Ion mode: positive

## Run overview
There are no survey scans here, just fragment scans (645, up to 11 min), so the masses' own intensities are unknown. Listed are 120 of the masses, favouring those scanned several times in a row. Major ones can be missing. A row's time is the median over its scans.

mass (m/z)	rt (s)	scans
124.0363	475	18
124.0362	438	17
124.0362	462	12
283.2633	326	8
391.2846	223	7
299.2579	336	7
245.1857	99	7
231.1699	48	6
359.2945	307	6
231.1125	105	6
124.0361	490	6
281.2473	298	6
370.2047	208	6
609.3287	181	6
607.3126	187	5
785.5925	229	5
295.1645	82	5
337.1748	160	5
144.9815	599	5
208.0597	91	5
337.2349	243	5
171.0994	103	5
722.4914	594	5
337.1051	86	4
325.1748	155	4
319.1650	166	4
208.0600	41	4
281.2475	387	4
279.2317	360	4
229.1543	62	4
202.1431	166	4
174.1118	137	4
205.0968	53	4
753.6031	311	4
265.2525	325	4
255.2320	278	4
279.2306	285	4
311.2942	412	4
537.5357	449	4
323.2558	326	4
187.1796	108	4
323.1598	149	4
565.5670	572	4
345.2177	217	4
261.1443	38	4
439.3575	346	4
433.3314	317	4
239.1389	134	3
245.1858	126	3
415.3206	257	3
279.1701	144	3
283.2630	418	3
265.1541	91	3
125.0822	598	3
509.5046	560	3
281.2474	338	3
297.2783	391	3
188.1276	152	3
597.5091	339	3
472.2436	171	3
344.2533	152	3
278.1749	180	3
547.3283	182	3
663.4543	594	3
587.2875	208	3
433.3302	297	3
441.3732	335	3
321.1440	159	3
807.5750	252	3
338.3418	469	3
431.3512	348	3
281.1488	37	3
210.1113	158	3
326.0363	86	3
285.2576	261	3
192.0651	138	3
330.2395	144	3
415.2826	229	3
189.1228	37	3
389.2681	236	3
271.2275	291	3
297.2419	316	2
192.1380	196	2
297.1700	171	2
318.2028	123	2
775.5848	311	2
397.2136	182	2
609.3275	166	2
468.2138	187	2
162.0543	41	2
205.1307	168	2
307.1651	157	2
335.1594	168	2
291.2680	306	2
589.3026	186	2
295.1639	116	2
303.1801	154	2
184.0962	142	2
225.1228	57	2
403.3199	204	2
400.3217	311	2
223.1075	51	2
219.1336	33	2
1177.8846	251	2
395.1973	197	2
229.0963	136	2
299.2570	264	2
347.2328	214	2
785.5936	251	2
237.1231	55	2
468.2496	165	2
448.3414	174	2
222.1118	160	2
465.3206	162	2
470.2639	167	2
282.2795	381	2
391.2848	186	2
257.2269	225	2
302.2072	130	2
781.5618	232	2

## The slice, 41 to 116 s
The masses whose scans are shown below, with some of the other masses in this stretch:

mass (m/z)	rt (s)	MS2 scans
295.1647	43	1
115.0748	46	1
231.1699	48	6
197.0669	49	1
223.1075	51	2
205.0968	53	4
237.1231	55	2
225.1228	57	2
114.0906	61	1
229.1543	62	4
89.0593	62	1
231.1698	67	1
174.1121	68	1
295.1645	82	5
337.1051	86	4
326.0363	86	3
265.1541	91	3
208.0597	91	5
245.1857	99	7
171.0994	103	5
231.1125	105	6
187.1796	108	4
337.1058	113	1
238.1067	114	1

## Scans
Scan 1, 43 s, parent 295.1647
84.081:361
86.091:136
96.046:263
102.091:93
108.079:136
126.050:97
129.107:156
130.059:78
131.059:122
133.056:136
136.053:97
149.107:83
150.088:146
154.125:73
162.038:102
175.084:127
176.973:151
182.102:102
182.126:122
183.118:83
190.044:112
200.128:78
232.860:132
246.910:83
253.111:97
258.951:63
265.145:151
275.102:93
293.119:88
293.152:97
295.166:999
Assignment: Precursor loses C6H10O4 to 149.107. Low-mass fragments fit 149.107 C9H13N2+, 131.059 C8H7N2+, 84.081 C5H10N+. No confident formula. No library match.

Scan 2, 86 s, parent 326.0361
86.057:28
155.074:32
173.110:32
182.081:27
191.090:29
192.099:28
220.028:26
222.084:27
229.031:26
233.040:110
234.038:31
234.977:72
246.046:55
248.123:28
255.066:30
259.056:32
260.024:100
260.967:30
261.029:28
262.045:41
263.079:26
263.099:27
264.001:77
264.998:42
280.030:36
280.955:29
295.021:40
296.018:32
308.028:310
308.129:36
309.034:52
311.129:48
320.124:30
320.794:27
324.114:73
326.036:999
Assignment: Tentative composition C11H12N5O3S2+.

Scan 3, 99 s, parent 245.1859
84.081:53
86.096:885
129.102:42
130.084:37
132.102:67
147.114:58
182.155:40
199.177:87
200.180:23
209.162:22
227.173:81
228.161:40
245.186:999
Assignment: C12H25N2O3+; most likely C12H24N2O3 as [M+H]+. No structure assigned. Estimated probability 0.85. Likely class: Carboxylic acids and derivatives. This scan alone may not settle the call.
Annotated peaks:
245.186 C12H25N2O3+ precursor
132.102 C6H14NO2+
129.102 C6H13N2O+
86.096 C5H12N+
84.081 C5H10N+
Possible structures for C12H24N2O3 [M+H]+ (probability):
Leucylleucine, CC(C)CC(N)C(=O)NC(CC(C)C)C(=O)O (0.16)
H-Leu-Ile-OH, CCC(C)C(NC(=O)C(N)CC(C)C)C(=O)O (0.06)
H-Ile-Leu-OH, CCC(C)C(N)C(=O)NC(CC(C)C)C(=O)O (0.03)
something else (0.75)

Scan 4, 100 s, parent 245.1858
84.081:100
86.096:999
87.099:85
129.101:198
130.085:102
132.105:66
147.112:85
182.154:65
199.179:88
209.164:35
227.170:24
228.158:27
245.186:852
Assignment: Likely H-Ile-Leu-OH, CCC(C)C(N)C(=O)NC(CC(C)C)C(=O)O or a close isomer (C12H24N2O3, [M+H]+). Estimated probability 0.76. Likely class: Carboxylic acids and derivatives.
Annotated peaks:
245.186 C12H25N2O3+ precursor
199.179 C11H23N2O+ (CH2O2 lost)
182.154 C11H20NO+ (CH5NO2 lost)
147.112 C6H15N2O2+ (C6H10O lost)
130.085 C6H12NO2+
129.101 C6H13N2O+
86.096 C5H12N+
84.081 C5H10N+

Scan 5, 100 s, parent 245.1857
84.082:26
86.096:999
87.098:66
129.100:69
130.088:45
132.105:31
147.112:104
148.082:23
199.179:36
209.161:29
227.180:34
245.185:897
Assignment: C12H25N2O3+; most likely C12H24N2O3 as [M+H]+. No structure assigned. Estimated probability 0.85. Likely class: Carboxylic acids and derivatives. This scan alone may not settle the call.
Annotated peaks:
245.185 C12H25N2O3+ precursor
147.112 C6H15N2O2+ (C6H10O lost)
86.096 C5H12N+
Possible structures for C12H24N2O3 [M+H]+ (probability):
Leucylleucine, CC(C)CC(N)C(=O)NC(CC(C)C)C(=O)O (0.16)
H-Leu-Ile-OH, CCC(C)C(NC(=O)C(N)CC(C)C)C(=O)O (0.06)
H-Ile-Leu-OH, CCC(C)C(N)C(=O)NC(CC(C)C)C(=O)O (0.03)
something else (0.75)

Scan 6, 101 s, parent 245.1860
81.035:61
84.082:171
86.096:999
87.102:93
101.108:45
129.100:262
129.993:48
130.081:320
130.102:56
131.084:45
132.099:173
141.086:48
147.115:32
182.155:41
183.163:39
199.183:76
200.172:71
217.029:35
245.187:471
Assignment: C12H25N2O3+; most likely C12H24N2O3 as [M+H]+. No structure assigned. Estimated probability 0.82. Likely class: Carboxylic acids and derivatives. This scan alone may not settle the call.
Annotated peaks:
245.187 C12H25N2O3+ precursor
101.108 C5H13N2+
86.096 C5H12N+
84.082 C5H10N+
Possible structures for C12H24N2O3 [M+H]+ (probability):
Leucylleucine, CC(C)CC(N)C(=O)NC(CC(C)C)C(=O)O (0.08)
H-Leu-Ile-OH, CCC(C)C(NC(=O)C(N)CC(C)C)C(=O)O (0.06)
something else (0.86)

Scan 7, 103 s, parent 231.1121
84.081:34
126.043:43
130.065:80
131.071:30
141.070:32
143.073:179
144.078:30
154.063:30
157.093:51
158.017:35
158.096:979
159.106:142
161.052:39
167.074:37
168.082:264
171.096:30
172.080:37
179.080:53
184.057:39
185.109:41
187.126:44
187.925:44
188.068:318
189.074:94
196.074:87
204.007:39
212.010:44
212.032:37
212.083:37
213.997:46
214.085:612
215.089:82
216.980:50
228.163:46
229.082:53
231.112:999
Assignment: [M+H]+ of C13H14N2O2, probably Tetrahydroharman-3-carboxylic acid, CC1NC(C(=O)O)Cc2c1[nH]c1ccccc21. Estimated probability 0.77. Likely class: Harmala alkaloids. This scan alone may not settle the call.
Annotated peaks:
231.112 C13H15N2O2+ precursor
214.085 C13H12NO2+ (NH3 lost)
179.080 C9H11N2O2+ (C4H4 lost)
158.096 C11H12N+ (C2H3NO2 lost)
143.073 C10H9N+•
130.065 C9H8N+ indolylmethyl (quinolinium)
Possible structures for C13H14N2O2 [M+H]+ (probability):
Tetrahydroharman-3-carboxylic acid, CC1NC(C(=O)O)Cc2c1[nH]c1ccccc21 (0.77)
something else (0.23)

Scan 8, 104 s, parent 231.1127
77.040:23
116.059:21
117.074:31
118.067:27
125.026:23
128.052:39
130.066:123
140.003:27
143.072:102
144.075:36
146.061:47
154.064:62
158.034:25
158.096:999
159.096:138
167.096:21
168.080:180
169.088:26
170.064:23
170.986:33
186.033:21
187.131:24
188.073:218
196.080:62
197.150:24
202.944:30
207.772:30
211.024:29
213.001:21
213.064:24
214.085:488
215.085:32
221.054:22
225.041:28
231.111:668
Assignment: [M+H]+ of C13H14N2O2, probably Tetrahydroharman-3-carboxylic acid, CC1NC(C(=O)O)Cc2c1[nH]c1ccccc21. Estimated probability 0.80. Likely class: Harmala alkaloids. This scan alone may not settle the call.
Annotated peaks:
231.111 C13H15N2O2+ precursor
214.085 C13H12NO2+ (NH3 lost)
168.080 C12H10N+ (CH5NO2 lost)
158.096 C11H12N+ (C2H3NO2 lost)
154.064 C11H8N+ (C2H7NO2 lost)
143.072 C10H9N+•
Possible structures for C13H14N2O2 [M+H]+ (probability):
Tetrahydroharman-3-carboxylic acid, CC1NC(C(=O)O)Cc2c1[nH]c1ccccc21 (0.80)
something else (0.20)

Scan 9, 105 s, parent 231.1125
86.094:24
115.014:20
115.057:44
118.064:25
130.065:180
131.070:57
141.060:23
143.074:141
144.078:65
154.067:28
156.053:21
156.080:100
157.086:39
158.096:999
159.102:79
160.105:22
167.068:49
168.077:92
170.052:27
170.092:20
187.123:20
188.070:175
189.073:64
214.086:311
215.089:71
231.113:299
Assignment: [M+H]+ of C13H14N2O2, probably Tetrahydroharman-3-carboxylic acid, CC1NC(C(=O)O)Cc2c1[nH]c1ccccc21. Estimated probability 0.80. Likely class: Harmala alkaloids. This scan alone may not settle the call.
Annotated peaks:
231.113 C13H15N2O2+ precursor
214.086 C13H12NO2+ (NH3 lost)
188.070 C11H10NO2+ (C2H5N lost)
158.096 C11H12N+ (C2H3NO2 lost)
156.080 C11H10N+ (C2H5NO2 lost)
130.065 C9H8N+ indolylmethyl (quinolinium)
Possible structures for C13H14N2O2 [M+H]+ (probability):
Tetrahydroharman-3-carboxylic acid, CC1NC(C(=O)O)Cc2c1[nH]c1ccccc21 (0.80)
something else (0.20)

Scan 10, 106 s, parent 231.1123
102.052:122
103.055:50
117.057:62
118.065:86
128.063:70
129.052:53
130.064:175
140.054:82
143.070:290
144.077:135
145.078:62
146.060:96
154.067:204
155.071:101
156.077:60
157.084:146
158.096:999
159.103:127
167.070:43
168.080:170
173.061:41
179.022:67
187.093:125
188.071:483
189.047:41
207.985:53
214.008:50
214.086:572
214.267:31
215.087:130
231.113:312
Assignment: [M+H]+ of C13H14N2O2, probably Tetrahydroharman-3-carboxylic acid, CC1NC(C(=O)O)Cc2c1[nH]c1ccccc21. Estimated probability 0.71. Likely class: Harmala alkaloids.
Annotated peaks:
231.113 C13H15N2O2+ precursor
214.086 C13H12NO2+ (NH3 lost)
188.071 C11H10NO2+ (C2H5N lost)
168.080 C12H10N+ (CH5NO2 lost)
159.103 C11H13N+•
158.096 C11H12N+ (C2H3NO2 lost)
146.060 C9H8NO+ (C4H7NO lost)
130.064 C9H8N+ indolylmethyl (quinolinium)
118.065 C8H8N+
Possible structures for C13H14N2O2 [M+H]+ (probability):
Tetrahydroharman-3-carboxylic acid, CC1NC(C(=O)O)Cc2c1[nH]c1ccccc21 (0.71)
something else (0.29)

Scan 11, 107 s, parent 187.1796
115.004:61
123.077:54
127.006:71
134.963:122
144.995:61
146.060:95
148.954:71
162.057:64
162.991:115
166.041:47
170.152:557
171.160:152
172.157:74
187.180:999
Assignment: Tentative composition C10H23N2O+. This scan alone may not settle the call.

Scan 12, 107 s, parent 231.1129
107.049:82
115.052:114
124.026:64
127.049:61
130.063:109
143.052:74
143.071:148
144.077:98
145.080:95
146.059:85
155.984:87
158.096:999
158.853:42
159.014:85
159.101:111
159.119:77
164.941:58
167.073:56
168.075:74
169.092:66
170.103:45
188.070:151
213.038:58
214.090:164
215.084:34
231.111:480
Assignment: Tentatively Tetrahydroharman-3-carboxylic acid, CC1NC(C(=O)O)Cc2c1[nH]c1ccccc21 (C13H14N2O2, [M+H]+). Estimated probability 0.70. Likely class: Harmala alkaloids. This scan alone may not settle the call.
Annotated peaks:
231.111 C13H15N2O2+ precursor
188.070 C11H10NO2+ (C2H5N lost)
158.096 C11H12N+ (C2H3NO2 lost)
146.059 C9H8NO+ (C4H7NO lost)
127.049 C5H7N2O2+
107.049 C7H7O+
Possible structures for C13H14N2O2 [M+H]+ (probability):
Tetrahydroharman-3-carboxylic acid, CC1NC(C(=O)O)Cc2c1[nH]c1ccccc21 (0.70)
something else (0.30)

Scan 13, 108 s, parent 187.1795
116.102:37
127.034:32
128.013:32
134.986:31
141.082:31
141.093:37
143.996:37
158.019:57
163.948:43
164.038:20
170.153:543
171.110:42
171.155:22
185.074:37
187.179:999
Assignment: C10H23N2O+; most likely C10H22N2O as [M+H]+. No structure assigned. This scan alone may not settle the call. Estimated probability 0.70.
Annotated peaks:
187.179 C10H23N2O+ precursor
170.153 C10H20NO+ (NH3 lost)

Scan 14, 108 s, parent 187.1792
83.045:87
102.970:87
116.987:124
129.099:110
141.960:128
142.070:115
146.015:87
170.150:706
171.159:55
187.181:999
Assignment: Tentative composition C10H23N2O+. This scan alone may not settle the call.

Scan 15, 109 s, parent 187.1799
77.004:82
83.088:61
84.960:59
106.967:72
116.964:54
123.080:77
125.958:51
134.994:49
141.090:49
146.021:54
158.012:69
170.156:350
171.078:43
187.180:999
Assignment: Tentative composition C10H23N2O+. This scan alone may not settle the call.

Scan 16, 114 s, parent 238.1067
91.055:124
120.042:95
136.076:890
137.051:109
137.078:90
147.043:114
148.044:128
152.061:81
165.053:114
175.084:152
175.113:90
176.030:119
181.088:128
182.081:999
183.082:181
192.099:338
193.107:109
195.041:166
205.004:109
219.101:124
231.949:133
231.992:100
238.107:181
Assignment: C12H16NO4+; most likely C12H15NO4 as [M+H]+. No structure assigned. Estimated probability 0.95.
Annotated peaks:
238.107 C12H16NO4+ precursor
182.081 C9H12NO3+ (C3H4O lost)
147.043 C9H7O2+ (C3H9NO2 lost)
136.076 C8H10NO+
91.055 C7H7+
Possible structures for C12H15NO4 [M+H]+ (probability):
3-(4-hydroxyphenyl)-2-(propanoylamino)propanoic acid, CCC(=O)NC(Cc1ccc(O)cc1)C(=O)O (0.31)
something else (0.69)

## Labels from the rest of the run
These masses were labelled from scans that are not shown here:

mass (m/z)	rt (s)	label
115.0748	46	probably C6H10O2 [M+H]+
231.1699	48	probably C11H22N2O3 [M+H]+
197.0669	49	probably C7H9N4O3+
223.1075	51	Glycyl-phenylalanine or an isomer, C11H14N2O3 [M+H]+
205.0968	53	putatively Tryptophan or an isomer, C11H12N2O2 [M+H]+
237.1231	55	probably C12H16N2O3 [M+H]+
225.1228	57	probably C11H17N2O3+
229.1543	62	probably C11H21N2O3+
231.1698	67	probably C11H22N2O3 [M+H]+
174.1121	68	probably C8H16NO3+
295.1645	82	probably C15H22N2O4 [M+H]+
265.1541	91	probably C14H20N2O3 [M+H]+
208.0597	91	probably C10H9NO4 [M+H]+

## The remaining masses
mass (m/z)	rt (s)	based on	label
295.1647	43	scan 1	no label
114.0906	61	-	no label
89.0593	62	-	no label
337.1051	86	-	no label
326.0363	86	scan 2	tentatively C11H12N5O3S2+
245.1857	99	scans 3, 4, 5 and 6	likely H-Ile-Leu-OH or an isomer, C12H24N2O3 [M+H]+
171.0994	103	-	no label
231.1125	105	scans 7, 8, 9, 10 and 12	likely Tetrahydroharman-3-carboxylic acid, C13H14N2O2 [M+H]+
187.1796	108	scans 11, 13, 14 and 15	probably C10H22N2O [M+H]+
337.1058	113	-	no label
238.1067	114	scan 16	probably C12H15NO4 [M+H]+